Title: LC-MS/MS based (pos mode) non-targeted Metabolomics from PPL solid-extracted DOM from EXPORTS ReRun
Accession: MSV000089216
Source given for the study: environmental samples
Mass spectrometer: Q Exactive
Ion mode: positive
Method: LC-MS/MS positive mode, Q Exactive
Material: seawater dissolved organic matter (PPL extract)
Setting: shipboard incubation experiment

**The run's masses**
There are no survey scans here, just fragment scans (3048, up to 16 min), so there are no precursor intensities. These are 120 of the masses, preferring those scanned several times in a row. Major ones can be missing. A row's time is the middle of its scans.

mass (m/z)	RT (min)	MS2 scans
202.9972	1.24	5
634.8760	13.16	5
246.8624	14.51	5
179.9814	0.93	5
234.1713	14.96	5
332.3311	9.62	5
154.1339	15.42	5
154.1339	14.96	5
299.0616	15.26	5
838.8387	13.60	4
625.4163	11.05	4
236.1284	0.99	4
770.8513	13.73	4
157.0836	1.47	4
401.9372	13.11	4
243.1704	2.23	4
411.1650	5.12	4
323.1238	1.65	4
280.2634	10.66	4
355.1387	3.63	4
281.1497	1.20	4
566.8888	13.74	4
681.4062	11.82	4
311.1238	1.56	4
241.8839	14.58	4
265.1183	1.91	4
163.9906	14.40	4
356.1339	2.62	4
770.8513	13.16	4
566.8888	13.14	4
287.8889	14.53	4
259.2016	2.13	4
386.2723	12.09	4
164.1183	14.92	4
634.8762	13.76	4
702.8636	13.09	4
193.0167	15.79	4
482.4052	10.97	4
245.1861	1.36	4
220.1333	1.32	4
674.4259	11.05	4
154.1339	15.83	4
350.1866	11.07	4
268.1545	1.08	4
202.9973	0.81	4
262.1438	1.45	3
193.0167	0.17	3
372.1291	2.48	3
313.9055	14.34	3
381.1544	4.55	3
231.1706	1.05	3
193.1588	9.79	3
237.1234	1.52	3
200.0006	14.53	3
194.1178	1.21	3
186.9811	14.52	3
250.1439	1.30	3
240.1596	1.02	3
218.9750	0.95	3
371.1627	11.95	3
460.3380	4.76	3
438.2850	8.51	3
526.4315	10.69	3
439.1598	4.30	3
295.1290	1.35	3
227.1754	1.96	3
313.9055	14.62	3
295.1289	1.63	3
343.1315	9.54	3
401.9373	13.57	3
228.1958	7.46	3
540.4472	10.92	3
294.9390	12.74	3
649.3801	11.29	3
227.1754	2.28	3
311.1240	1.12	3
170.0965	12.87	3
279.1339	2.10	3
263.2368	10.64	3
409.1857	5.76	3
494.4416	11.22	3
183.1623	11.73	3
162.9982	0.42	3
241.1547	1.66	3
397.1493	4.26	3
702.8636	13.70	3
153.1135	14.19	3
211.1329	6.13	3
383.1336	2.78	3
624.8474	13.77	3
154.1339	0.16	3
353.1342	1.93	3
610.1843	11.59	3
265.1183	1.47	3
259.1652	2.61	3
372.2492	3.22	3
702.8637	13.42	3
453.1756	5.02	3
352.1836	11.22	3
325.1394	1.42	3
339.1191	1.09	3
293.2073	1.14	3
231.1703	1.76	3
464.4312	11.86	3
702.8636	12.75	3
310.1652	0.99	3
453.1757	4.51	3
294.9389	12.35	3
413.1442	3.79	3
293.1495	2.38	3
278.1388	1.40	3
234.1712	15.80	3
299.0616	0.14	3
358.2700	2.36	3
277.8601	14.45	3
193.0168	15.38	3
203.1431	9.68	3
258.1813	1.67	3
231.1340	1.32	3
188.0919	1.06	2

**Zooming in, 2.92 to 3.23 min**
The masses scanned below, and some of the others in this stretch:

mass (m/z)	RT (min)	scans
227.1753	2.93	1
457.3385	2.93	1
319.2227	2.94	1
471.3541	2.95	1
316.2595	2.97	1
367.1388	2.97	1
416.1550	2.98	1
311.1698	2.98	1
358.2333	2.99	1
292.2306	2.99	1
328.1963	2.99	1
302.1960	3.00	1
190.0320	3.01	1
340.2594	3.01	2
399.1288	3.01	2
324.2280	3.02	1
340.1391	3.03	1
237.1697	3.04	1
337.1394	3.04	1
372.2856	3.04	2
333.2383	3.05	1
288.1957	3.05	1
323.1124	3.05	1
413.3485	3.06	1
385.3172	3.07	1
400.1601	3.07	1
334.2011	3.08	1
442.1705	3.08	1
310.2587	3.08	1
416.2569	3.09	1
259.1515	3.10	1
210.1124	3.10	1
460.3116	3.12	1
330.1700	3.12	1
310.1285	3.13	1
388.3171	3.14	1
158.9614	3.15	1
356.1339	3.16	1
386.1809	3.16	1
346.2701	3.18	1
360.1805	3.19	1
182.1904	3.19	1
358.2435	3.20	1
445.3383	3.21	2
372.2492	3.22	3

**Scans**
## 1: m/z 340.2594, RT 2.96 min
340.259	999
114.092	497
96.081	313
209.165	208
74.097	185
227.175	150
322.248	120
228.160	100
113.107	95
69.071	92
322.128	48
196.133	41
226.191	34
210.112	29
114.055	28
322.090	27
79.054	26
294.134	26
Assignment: Composition C18H34N3O3+; not identified further. Confidence 0.99. Class: Lactams.
Annotated peaks:
  69.071: C5H9+
  74.097: C4H12N+
  79.054: C6H7+
  96.081: C6H10N+
  113.107: C6H13N2+
  114.055: C5H8NO2+
  114.092: C6H12NO+
  209.165: C12H21N2O+
  210.112: C11H16NO3+
  226.191: C12H24N3O+
  227.175: C12H23N2O2+
  228.160: C12H22NO3+
  340.259: precursor

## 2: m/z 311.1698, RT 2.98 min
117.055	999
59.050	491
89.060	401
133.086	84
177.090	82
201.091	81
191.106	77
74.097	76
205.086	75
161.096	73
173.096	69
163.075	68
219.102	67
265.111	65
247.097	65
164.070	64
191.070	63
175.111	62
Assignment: Ion C13H27O8+, likely [M+H]+ of C13H26O8; structure open. Confidence 0.92.
Annotated peaks:
  59.050: C3H7O+
  89.060: C4H9O2+
  117.055: C5H9O3+
  133.086: C6H13O3+
  161.096: C11H13O+
  163.075: C10H11O2+
  177.090: C11H13O2+
Chance of each structure for C13H26O8 [M+H]+:
  COC(=O)COCCOCCOCCOCCOCCO 15%
  not listed 85%

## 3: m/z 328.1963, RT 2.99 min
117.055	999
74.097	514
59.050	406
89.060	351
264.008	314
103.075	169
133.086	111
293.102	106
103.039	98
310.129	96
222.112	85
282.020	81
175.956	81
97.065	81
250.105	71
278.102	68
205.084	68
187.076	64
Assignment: Appears at about the same time as scan 2, and together they fit one molecule, C13H26O8, as [M+H]+ there and [M+NH4]+ here. The ion is then C13H30NO8+.
Annotated peaks:
  59.050: C3H7O+
  89.060: C4H9O2+
  97.065: C6H9O+
  103.039: C4H7O3+
  103.075: C5H11O2+
  117.055: C5H9O3+
  133.086: C6H13O3+

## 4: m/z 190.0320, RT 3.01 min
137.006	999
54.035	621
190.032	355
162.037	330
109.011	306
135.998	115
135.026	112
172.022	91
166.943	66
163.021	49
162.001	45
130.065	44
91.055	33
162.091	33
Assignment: Composition C10H8NOS+; not identified further. Confidence 1.00.
Annotated peaks:
  54.035: C3H4N+
  109.011: C6H5S+
  130.065: C9H8N+
  135.026: C8H7S+
  135.998: C7H4OS+•
  137.006: C7H5OS+
  162.037: C9H8NS+
  163.021: C9H7OS+
  172.022: C10H6NS+
  190.032: precursor

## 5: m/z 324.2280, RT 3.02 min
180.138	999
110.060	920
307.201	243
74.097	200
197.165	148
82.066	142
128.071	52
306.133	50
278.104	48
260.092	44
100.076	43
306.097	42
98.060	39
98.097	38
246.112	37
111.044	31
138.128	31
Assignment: Composition C17H30N3O3+; not identified further. Confidence 0.97.
Annotated peaks:
  74.097: C4H12N+
  82.066: C5H8N+
  100.076: C5H10NO+
  110.060: C6H8NO+
  128.071: C6H10NO2+
  180.138: C11H18NO+
  197.165: C11H21N2O+

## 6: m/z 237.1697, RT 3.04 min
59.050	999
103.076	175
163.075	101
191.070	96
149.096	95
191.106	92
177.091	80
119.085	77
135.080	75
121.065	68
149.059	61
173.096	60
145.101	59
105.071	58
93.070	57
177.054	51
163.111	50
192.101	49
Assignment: Ion C11H25O5+, likely [M+H]+ of C11H24O5; structure open. Confidence 0.97. Class: Organooxygen compounds.
Annotated peaks:
  59.050: C3H7O+
  93.070: C7H9+
  103.076: C5H11O2+
  105.071: C8H9+
  119.085: C9H11+
  121.065: C8H9O+
  135.080: C9H11O+
  149.096: C10H13O+

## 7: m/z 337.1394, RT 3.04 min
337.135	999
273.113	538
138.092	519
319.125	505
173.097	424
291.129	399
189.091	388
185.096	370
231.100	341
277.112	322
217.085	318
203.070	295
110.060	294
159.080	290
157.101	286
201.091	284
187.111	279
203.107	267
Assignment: Reads as metal adduct ion. Confidence 0.53.

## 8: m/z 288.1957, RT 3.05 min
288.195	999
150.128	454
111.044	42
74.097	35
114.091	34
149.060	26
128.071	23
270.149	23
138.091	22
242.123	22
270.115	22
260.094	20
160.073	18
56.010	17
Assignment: Composition C18H26NO2+; not identified further. Confidence 0.99.
Annotated peaks:
  74.097: C4H12N+
  111.044: C6H7O2+
  114.091: C6H12NO+
  128.071: C6H10NO2+
  138.091: C8H12NO+
  149.060: C9H9O2+
  150.128: C10H16N+
  288.195: precursor

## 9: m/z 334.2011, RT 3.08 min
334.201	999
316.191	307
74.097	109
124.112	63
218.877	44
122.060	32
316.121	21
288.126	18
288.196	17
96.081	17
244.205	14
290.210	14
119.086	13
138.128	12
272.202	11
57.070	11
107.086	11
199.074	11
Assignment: Ion C19H28NO4+, likely [M+H]+ of C19H27NO4; structure open. Confidence 0.72.
Annotated peaks:
  74.097: C4H12N+
  96.081: C6H10N+
  119.086: C9H11+
  122.060: C7H8NO+
  124.112: C8H14N+
  288.196: C18H26NO2+
  316.191: C19H26NO3+
  334.201: precursor

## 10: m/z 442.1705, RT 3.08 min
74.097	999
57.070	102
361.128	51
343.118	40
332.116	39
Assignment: Best ion formula, uncertain: C20H28NO10+. Another ion of the same compound would help confirm this. Confidence 0.74.
Annotated peaks:
  57.070: C4H9+
  361.128: C19H21O7+

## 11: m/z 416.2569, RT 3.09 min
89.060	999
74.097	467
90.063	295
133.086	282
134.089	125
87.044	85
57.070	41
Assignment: Tentatively Nonaethylene glycol, OCCOCCOCCOCCOCCOCCOCCOCCOCCO (C18H38O10, [M+H]+). The selected precursor is its M+1 isotope peak. Confidence 0.59.

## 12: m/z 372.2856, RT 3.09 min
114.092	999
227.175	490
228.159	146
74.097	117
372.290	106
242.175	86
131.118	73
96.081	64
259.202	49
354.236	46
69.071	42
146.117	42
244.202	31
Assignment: Ion C19H38N3O4+, likely [M+H]+ of C19H37N3O4; structure open. Confidence 0.77.
Annotated peaks:
  69.071: C5H9+
  74.097: C4H12N+
  96.081: C6H10N+
  114.092: C6H12NO+
  131.118: C6H15N2O+
  146.117: C7H16NO2+
  227.175: C12H23N2O2+
  228.159: C12H22NO3+
  242.175: C13H24NO3+
  259.202: C13H27N2O3+
  372.290: precursor

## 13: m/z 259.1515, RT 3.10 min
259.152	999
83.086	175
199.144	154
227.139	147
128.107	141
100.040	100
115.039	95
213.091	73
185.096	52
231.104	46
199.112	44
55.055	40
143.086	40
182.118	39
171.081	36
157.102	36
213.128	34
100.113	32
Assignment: Elutes with scan 6, and together they fit one molecule, C11H24O5, as [M+H]+ there and [M+Na]+ here. The ion is then C11H24NaO5+.

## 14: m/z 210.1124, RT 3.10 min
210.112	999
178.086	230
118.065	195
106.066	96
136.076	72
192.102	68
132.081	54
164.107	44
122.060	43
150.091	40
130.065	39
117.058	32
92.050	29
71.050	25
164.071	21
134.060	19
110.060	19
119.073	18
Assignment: Ion C11H16NO3+, likely [M+H]+ of C11H15NO3; structure open. Confidence 0.72.
Annotated peaks:
  71.050: C4H7O+
  92.050: C6H6N+
  106.066: C7H8N+
  110.060: C6H8NO+
  117.058: C8H7N+•
  118.065: C8H8N+
  122.060: C7H8NO+
  130.065: C9H8N+
  132.081: C9H10N+
  134.060: C8H8NO+
  136.076: C8H10NO+
  150.091: C9H12NO+
  164.071: C9H10NO2+
  164.107: C10H14NO+
  178.086: C10H12NO2+
  192.102: C11H14NO2+
  210.112: precursor
Chance of each structure for C11H15NO3 [M+H]+:
  methyl 5-(1-oxidopyridin-1-ium-3-yl)pentanoate, COC(=O)CCCCc1ccc[n+]([O-])c1 30%
  not listed 70%

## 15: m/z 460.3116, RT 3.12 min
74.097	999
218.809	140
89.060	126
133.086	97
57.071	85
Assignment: Fragments with one fitting formula: 89.060 C4H9O2+, 74.097 C4H12N+.

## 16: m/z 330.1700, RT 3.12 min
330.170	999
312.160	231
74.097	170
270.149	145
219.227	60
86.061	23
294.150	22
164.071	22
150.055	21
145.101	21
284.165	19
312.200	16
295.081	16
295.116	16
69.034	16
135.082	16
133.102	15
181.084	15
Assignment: Composition C19H24NO4+; not identified further. Confidence 1.00.
Annotated peaks:
  69.034: C4H5O+
  74.097: C4H12N+
  86.061: C4H8NO+
  133.102: C10H13+
  135.082: C9H11O+
  145.101: C11H13+
  150.055: C8H8NO2+
  164.071: C9H10NO2+
  270.149: C17H20NO2+
  284.165: C18H22NO2+
  294.150: C19H20NO2+
  312.160: C19H22NO3+
  330.170: precursor

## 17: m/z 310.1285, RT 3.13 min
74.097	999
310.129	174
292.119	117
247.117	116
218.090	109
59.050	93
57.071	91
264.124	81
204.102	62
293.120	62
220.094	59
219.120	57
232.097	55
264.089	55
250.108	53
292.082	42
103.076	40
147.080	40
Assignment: Ion C15H20NO6+, likely [M+H]+ of C15H19NO6; structure open. Confidence 0.82.
Annotated peaks:
  57.071: C4H9+
  59.050: C3H7O+
  74.097: C4H12N+
  103.076: C5H11O2+
  204.102: C12H14NO2+
  232.097: C13H14NO3+
  250.108: C13H16NO4+
  264.124: C14H18NO4+
  292.119: C15H18NO5+
  310.129: precursor

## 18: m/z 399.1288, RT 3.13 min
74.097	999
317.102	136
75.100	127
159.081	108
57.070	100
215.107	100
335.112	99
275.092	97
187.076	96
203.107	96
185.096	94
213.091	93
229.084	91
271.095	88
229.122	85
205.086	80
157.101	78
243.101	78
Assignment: Ion C18H23O10+, likely [M+H]+ of C18H22O10; structure open. Much of the strong signal is not assigned to this ion.

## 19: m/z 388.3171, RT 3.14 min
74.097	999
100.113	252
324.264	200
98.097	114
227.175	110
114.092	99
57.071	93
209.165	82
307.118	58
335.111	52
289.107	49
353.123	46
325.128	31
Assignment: Best ion formula, uncertain: C20H42N3O4+. Confidence 0.57.
Annotated peaks:
  57.071: C4H9+
  74.097: C4H12N+
  98.097: C6H12N+
  100.113: C6H14N+
  114.092: C6H12NO+
  209.165: C12H21N2O+
  227.175: C12H23N2O2+

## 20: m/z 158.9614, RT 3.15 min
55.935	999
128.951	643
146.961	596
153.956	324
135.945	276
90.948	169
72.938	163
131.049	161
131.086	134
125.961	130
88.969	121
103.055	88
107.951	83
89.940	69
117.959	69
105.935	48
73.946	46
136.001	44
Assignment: Reads as salt cluster ion. Confidence 0.80.

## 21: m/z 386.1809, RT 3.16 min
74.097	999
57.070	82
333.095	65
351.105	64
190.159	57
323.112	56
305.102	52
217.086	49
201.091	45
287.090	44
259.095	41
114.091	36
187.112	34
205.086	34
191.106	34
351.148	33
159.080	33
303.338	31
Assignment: Best ion formula, uncertain: C18H28NO8+. Confidence 0.90.
Annotated peaks:
  57.070: C4H9+
  74.097: C4H12N+
  190.159: C13H20N+
  201.091: C13H13O2+
  305.102: C16H17O6+

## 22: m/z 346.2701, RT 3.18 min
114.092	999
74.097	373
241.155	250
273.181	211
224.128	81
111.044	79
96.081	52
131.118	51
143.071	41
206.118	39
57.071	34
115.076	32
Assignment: Candidate ion formulas, none certain: C17H36N3O4+, score 0.75. Assuming C17H36N3O4+: fragment formulas: 273.181 C13H25N2O4+, 143.071 C7H11O3+, 131.118 C6H15N2O+, 114.092 C6H12NO+, 111.044 C6H7O2+, 96.081 C6H10N+, 74.097 C4H12N+.

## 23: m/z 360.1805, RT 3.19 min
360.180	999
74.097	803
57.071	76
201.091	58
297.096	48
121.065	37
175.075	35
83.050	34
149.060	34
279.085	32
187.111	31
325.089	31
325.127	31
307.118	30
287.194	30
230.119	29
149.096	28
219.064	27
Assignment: Best ion formula, uncertain: C20H26NO5+. Confidence 0.56.
Annotated peaks:
  57.071: C4H9+
  74.097: C4H12N+
  83.050: C5H7O+
  121.065: C8H9O+
  149.060: C9H9O2+
  175.075: C11H11O2+
  201.091: C13H13O2+
  360.180: precursor
Chance of each structure for C20H25NO5 [M+H]+:
  CCN(CC)Cc1c(O)ccc(C(=O)COc2cccc(OC)c2)c1O 38%
  not listed 62%

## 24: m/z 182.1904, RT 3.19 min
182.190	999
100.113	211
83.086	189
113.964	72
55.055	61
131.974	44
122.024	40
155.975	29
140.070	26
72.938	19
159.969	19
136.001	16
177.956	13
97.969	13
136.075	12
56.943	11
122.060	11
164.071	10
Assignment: Composition C12H24N+; not identified further. This scan alone may not settle the call. Confidence 0.98.
Annotated peaks:
  55.055: C4H7+
  83.086: C6H11+
  100.113: C6H14N+
  182.190: precursor

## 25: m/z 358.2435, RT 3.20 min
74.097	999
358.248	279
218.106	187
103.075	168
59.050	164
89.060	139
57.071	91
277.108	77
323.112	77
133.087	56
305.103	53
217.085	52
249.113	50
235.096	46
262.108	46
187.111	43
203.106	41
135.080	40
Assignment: Best ion formula, uncertain: C15H36NO8+. Confidence 0.86.
Annotated peaks:
  57.071: C4H9+
  59.050: C3H7O+
  89.060: C4H9O2+
  103.075: C5H11O2+
  133.087: C6H13O3+
  187.111: C13H15O+
  358.248: precursor

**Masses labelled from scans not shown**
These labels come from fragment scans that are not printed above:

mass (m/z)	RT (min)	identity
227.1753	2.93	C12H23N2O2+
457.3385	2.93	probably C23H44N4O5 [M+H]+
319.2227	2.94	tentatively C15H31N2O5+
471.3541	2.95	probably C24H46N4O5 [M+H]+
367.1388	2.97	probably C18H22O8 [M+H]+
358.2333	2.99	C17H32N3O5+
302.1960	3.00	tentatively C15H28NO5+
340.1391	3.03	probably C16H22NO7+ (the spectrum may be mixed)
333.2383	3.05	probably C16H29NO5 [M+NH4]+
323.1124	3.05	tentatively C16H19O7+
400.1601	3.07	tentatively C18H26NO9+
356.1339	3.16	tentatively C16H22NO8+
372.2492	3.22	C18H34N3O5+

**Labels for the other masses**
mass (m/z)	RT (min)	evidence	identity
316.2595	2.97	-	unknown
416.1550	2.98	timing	probably [M+NH4]+ of the molecule that gives 399.1288 (C18H22O10)
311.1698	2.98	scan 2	probably C13H26O8 [M+H]+
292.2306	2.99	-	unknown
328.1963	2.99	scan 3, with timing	probably [M+NH4]+ of the molecule that gives 311.1698 (C13H26O8)
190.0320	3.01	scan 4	C10H8NOS+
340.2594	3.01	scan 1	C18H34N3O3+
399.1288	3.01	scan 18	probably C18H22O10 [M+H]+ (the spectrum may be mixed)
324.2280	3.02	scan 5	C17H30N3O3+
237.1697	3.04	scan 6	probably C11H24O5 [M+H]+
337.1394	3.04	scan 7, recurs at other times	probably a metal adduct ion (perhaps background, or a peak's tail)
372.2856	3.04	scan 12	probably C19H37N3O4 [M+H]+
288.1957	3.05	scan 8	C18H26NO2+
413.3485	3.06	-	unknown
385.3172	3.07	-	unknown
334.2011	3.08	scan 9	probably C19H27NO4 [M+H]+
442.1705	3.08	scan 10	tentatively C20H28NO10+
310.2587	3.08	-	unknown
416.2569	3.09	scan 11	perhaps an isotope peak of C18H39O10+
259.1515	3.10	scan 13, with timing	probably [M+Na]+ of the molecule that gives 237.1697 (C11H24O5)
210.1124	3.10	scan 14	probably C11H15NO3 [M+H]+
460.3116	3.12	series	likely an ethoxylated polymer, in a series with steps of C2H4O
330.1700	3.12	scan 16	C19H24NO4+
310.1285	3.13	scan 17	probably C15H19NO6 [M+H]+
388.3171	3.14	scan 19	tentatively C20H42N3O4+
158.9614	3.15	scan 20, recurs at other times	probably a salt cluster ion (perhaps background, or a peak's tail)
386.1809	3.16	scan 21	tentatively C18H28NO8+
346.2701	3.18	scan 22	unknown
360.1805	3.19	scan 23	tentatively C20H26NO5+
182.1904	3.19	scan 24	probably C12H24N+
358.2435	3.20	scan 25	tentatively C15H36NO8+
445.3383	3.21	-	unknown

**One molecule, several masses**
- At 2.98 min, 2 masses probably come from one molecule, C13H26O8: 311.1698 [M+H]+ and 328.1963 [M+NH4]+.
- At 3.01 min, 2 masses probably come from one molecule, C18H22O10: 399.1288 [M+H]+ and 416.1550 [M+NH4]+.
- At 3.04 min, 2 masses probably come from one molecule, C11H24O5: 237.1697 [M+H]+ and 259.1515 [M+Na]+.